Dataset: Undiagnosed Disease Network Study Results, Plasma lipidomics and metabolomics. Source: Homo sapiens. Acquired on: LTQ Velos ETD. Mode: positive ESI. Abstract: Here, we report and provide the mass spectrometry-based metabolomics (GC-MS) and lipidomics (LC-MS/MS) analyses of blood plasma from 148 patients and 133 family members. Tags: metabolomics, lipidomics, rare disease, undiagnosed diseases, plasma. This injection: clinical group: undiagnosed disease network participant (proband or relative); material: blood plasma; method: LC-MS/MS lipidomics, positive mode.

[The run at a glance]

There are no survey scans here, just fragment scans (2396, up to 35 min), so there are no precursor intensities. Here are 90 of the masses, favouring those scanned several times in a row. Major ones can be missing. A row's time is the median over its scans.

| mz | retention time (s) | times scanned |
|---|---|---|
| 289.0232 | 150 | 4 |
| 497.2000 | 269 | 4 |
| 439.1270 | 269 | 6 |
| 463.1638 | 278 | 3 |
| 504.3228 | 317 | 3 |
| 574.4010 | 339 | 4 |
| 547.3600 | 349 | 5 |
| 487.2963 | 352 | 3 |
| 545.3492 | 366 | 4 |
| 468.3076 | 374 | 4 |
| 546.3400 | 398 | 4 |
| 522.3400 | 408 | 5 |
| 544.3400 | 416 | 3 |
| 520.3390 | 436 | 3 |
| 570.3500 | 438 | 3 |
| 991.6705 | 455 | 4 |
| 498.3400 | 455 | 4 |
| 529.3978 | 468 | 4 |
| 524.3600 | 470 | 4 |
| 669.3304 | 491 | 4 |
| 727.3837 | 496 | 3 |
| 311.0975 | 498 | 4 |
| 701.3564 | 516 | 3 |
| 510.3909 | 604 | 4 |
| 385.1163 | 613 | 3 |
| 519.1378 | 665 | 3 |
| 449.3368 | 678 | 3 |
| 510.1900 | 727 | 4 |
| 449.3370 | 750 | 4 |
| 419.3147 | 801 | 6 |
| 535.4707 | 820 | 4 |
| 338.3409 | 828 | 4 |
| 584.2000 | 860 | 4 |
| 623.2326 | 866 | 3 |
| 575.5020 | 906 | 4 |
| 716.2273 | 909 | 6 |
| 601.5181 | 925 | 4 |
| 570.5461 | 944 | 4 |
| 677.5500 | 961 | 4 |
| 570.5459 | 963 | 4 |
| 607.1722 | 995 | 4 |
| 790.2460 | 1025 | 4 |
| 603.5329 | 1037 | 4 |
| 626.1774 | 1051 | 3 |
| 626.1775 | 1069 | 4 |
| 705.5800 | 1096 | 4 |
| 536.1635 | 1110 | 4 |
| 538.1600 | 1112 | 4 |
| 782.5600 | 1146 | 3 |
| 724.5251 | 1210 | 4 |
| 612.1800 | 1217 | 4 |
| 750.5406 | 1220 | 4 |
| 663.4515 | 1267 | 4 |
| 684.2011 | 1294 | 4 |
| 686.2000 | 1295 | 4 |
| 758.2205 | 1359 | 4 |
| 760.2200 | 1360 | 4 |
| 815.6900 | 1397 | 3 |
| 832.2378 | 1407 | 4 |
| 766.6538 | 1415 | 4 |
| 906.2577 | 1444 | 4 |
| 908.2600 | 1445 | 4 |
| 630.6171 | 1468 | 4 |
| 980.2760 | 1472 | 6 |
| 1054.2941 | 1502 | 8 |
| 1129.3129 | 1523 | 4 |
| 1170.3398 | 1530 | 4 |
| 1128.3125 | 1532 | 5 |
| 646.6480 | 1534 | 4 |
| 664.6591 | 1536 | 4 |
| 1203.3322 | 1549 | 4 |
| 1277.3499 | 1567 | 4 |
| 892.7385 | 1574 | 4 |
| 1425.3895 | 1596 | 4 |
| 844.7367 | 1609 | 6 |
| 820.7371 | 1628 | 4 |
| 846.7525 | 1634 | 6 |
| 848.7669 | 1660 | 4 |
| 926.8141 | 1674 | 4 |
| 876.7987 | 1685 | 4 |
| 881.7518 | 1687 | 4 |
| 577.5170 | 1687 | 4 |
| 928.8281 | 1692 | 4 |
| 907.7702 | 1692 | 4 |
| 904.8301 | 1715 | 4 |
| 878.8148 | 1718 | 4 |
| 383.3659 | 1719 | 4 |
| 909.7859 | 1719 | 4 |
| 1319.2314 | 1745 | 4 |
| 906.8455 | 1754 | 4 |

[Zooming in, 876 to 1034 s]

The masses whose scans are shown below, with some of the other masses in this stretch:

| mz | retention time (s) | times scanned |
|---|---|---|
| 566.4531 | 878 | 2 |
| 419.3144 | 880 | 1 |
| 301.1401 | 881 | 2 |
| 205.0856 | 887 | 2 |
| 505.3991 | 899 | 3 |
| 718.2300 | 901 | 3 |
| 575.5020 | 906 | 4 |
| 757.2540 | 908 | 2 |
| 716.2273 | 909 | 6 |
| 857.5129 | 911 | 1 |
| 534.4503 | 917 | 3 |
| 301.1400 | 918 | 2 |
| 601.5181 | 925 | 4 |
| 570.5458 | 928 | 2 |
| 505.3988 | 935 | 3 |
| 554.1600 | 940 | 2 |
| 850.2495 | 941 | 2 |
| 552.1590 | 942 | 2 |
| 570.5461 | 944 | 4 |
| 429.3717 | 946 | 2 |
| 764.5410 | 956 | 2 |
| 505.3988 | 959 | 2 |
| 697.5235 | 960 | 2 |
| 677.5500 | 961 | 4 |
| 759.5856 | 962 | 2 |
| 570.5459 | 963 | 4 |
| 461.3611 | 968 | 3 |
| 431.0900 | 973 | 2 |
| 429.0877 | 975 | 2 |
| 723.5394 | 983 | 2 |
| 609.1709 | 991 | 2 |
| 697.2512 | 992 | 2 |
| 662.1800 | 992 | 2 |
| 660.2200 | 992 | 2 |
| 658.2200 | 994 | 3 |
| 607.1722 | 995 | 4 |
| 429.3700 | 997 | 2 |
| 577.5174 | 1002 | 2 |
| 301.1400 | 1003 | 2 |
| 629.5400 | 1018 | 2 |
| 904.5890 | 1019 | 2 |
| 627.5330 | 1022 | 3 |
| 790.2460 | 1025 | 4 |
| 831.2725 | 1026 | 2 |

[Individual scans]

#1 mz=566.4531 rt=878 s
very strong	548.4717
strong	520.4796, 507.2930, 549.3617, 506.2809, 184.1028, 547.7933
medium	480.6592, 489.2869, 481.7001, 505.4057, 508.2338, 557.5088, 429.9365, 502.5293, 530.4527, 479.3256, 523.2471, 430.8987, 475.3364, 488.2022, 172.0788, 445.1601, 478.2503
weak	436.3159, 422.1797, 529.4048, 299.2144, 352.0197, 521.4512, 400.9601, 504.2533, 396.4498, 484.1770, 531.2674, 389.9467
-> Composition C30H65NO6P+; not identified further. This scan alone may not settle the call. Much of the strong signal is not assigned to this ion.

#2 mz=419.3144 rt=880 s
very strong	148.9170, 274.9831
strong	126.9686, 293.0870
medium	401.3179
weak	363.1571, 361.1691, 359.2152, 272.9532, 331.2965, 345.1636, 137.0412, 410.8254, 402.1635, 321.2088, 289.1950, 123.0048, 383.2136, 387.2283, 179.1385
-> Composition C26H43O4+; not identified further. This scan alone may not settle the call. Much of the strong signal is not assigned to this ion.

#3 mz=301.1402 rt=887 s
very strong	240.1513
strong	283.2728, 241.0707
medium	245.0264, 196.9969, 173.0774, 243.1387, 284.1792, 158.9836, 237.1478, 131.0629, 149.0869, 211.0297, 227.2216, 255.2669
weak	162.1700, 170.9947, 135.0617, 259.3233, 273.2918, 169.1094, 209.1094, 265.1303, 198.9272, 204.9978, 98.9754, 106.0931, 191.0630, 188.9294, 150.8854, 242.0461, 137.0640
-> Ion formula probably C16H22NaO4+. Another ion of the same compound would help confirm this.

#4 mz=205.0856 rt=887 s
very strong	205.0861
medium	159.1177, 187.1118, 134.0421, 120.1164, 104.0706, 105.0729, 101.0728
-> Ion formula probably C12H13O3+. This scan alone may not settle the call.

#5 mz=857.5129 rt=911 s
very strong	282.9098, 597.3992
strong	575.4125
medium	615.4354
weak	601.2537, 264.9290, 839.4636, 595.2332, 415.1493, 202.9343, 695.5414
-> Ion C43H79NaO13P+, likely [M+Na]+ of C43H79O13P; structure open. Class: Glycerophospholipids. This scan alone may not settle the call.

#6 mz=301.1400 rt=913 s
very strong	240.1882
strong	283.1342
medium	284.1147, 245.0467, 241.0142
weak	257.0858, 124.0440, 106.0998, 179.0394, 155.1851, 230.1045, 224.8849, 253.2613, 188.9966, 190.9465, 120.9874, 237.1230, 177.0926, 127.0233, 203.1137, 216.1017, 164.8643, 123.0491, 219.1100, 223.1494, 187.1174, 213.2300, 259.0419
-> Composition C16H22NaO4+; not identified further. Another ion of the same compound would help confirm this.

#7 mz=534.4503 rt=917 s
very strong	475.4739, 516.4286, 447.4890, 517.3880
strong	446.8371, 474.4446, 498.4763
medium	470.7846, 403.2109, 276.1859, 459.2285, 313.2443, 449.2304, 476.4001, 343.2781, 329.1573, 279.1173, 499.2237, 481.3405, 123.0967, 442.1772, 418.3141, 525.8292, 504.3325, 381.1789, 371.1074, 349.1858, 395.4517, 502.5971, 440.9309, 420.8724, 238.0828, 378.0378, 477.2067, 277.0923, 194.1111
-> Ion formula probably C33H60NO4+. Much of the strong signal is not assigned to this ion.

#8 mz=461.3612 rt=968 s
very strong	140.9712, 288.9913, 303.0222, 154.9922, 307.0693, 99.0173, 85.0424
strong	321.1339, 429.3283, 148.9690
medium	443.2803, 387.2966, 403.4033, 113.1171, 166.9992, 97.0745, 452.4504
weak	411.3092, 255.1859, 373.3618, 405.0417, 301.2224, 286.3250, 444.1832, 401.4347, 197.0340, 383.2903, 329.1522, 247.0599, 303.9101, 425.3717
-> Composition C29H49O4+; not identified further. This scan alone may not settle the call. Much of the strong signal is not assigned to this ion.

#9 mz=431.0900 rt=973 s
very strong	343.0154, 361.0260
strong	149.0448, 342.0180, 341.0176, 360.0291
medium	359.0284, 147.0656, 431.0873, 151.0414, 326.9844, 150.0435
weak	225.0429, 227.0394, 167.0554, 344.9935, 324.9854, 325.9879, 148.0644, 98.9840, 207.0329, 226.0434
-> Reads as inorganic or metal-containing ion. This scan alone may not settle the call.

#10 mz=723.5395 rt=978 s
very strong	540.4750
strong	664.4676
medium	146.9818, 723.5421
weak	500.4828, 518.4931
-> A weak lead: SM 34:2;O2, C39H77N2O6P, [M+Na]+.
Assigned peaks: 146.9818 C2H5NaO4P+ | 664.4676 C36H68NNaO6P+ (C3H9N lost) | 723.5421 C39H77N2NaO6P+ precursor

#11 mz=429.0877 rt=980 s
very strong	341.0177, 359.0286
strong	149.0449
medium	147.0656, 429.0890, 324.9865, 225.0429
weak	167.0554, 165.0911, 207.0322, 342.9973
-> Reads as siloxane background ion.

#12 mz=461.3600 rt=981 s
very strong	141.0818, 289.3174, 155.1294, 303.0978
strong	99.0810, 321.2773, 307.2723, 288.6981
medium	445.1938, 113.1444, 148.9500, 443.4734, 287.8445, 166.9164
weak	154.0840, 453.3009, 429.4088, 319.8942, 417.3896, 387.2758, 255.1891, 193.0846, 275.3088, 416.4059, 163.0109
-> Ion formula probably C29H49O4+. This scan alone may not settle the call. Much of the strong signal is not assigned to this ion.

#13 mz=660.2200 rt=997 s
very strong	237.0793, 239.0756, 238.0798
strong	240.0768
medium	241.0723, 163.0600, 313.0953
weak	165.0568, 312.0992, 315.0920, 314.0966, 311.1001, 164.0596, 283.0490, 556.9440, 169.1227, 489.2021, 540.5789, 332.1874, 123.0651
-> Small ions: 163.0600 C6H11O5+. Candidate ion formulas, none certain: C31H38N3O11S+ 0.12.

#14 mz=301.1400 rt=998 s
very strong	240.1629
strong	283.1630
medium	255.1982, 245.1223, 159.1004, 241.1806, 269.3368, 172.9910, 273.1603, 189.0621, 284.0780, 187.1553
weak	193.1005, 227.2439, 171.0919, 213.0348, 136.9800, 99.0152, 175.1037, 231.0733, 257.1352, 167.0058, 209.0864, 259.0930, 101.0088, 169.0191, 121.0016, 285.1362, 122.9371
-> Composition C16H22NaO4+; not identified further. Another ion of the same compound would help confirm this.

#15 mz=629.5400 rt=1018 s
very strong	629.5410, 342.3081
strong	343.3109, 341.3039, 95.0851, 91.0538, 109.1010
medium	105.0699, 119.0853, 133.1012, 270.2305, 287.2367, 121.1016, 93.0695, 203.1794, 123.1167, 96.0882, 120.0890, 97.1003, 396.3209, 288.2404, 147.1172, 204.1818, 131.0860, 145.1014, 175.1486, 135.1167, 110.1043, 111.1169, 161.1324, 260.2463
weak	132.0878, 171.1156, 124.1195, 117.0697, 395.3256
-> Ion formula probably C41H71O4+. Class: Glycerolipids. The selected precursor is its M+2 isotope peak.

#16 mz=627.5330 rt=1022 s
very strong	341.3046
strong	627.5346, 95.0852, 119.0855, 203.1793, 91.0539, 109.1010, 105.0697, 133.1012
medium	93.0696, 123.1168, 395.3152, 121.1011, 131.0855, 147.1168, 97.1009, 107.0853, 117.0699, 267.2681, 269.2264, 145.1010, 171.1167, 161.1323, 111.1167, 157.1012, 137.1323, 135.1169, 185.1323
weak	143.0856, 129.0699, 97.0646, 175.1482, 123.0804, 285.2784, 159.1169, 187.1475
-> Ion formula probably C41H71O4+.
Assigned peaks: 91.0539 C7H7+ | 93.0696 C7H9+ | 95.0852 C7H11+ | 97.1009 C7H13+ | 105.0697 C8H9+ | 107.0853 C8H11+ | 109.1010 C8H13+ | 111.1167 C8H15+ | 117.0699 C9H9+ | 119.0855 C9H11+ | 121.1011 C9H13+ | 123.1168 C9H15+ | 131.0855 C10H11+ | 133.1012 C10H13+ | 135.1169 C10H15+ | 137.1323 C10H17+ | 145.1010 C11H13+ | 147.1168 C11H15+ | 157.1012 C12H13+ | 161.1323 C12H17+ | 171.1167 C13H15+ | 185.1323 C14H17+ | 203.1793 C15H23+ | 267.2681 C18H35O+ | 269.2264 C20H29+ | 341.3046 C21H41O3+ | 395.3152 C24H43O4+ | 627.5346 C41H71O4+ precursor

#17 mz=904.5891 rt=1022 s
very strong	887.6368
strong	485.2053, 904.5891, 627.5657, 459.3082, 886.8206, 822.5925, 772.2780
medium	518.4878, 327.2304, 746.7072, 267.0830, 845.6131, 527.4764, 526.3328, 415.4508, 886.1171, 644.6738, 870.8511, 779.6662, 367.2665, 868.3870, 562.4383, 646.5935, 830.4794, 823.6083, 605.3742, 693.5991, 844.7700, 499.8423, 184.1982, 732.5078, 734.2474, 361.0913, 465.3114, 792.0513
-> Ion formula probably C47H87NO13P+. This scan alone may not settle the call.

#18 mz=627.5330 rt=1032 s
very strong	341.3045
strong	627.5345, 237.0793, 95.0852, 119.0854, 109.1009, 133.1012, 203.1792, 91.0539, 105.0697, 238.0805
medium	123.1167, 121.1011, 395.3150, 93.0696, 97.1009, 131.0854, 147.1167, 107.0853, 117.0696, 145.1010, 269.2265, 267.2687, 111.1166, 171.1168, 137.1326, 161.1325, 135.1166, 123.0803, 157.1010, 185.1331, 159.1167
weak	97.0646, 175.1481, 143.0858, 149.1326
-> Ion formula probably C41H71O4+.
Assigned peaks: 91.0539 C7H7+ | 93.0696 C7H9+ | 95.0852 C7H11+ | 97.1009 C7H13+ | 105.0697 C8H9+ | 107.0853 C8H11+ | 109.1009 C8H13+ | 111.1166 C8H15+ | 117.0696 C9H9+ | 119.0854 C9H11+ | 121.1011 C9H13+ | 123.0803 C8H11O+ | 123.1167 C9H15+ | 131.0854 C10H11+ | 133.1012 C10H13+ | 135.1166 C10H15+ | 137.1326 C10H17+ | 145.1010 C11H13+ | 147.1167 C11H15+ | 157.1010 C12H13+ | 159.1167 C12H15+ | 161.1325 C12H17+ | 171.1168 C13H15+ | 185.1331 C14H17+ | 203.1792 C15H23+ | 267.2687 C18H35O+ | 269.2265 C20H29+ | 341.3045 C21H41O3+ | 395.3150 C24H43O4+ | 627.5345 C41H71O4+ precursor

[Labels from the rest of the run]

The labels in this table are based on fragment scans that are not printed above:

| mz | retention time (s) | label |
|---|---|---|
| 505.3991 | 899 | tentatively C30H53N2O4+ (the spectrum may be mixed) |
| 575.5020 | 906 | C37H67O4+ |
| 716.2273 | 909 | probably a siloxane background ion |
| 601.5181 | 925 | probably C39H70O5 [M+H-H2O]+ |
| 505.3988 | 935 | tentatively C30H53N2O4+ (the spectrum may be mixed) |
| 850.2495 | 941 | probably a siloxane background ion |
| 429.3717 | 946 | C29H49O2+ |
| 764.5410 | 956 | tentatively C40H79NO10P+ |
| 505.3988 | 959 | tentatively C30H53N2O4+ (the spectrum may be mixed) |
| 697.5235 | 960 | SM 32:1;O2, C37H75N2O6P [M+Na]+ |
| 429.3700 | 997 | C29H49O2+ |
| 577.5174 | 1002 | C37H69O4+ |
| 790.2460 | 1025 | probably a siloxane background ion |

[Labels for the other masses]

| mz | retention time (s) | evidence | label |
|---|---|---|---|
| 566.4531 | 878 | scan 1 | probably C30H65NO6P+ (the spectrum may be mixed) |
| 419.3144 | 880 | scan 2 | probably C26H43O4+ (the spectrum may be mixed) |
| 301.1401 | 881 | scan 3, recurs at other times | tentatively C16H22NaO4+ (perhaps background, or a peak's tail) |
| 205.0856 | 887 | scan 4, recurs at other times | tentatively C12H13O3+ (perhaps background, or a peak's tail) |
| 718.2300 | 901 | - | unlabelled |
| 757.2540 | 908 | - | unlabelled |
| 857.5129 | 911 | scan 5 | probably C43H79O13P [M+Na]+ |
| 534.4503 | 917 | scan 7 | tentatively C33H60NO4+ (the spectrum may be mixed) |
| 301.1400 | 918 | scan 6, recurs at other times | probably C16H22NaO4+ (perhaps background, or a peak's tail) |
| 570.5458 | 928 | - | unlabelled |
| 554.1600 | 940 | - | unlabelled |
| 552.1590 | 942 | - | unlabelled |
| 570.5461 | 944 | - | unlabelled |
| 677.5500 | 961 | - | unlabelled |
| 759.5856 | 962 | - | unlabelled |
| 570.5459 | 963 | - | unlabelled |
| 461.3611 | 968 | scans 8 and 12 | probably C29H49O4+ (the spectrum may be mixed) |
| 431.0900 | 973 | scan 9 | probably an inorganic or metal-containing ion |
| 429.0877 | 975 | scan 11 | probably a siloxane background ion |
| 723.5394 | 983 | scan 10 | tentatively SM 34:2;O2, C39H77N2O6P [M+Na]+ |
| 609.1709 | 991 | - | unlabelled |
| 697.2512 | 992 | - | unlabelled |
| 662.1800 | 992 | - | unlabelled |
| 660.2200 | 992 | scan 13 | unlabelled |
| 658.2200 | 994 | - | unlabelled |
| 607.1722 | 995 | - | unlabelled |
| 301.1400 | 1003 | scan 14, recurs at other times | probably C16H22NaO4+ (perhaps background, or a peak's tail) |
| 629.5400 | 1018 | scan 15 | perhaps an isotope peak of C41H71O4+ |
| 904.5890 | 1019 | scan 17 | tentatively C47H87NO13P+ |
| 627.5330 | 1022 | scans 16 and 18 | tentatively C41H71O4+ |
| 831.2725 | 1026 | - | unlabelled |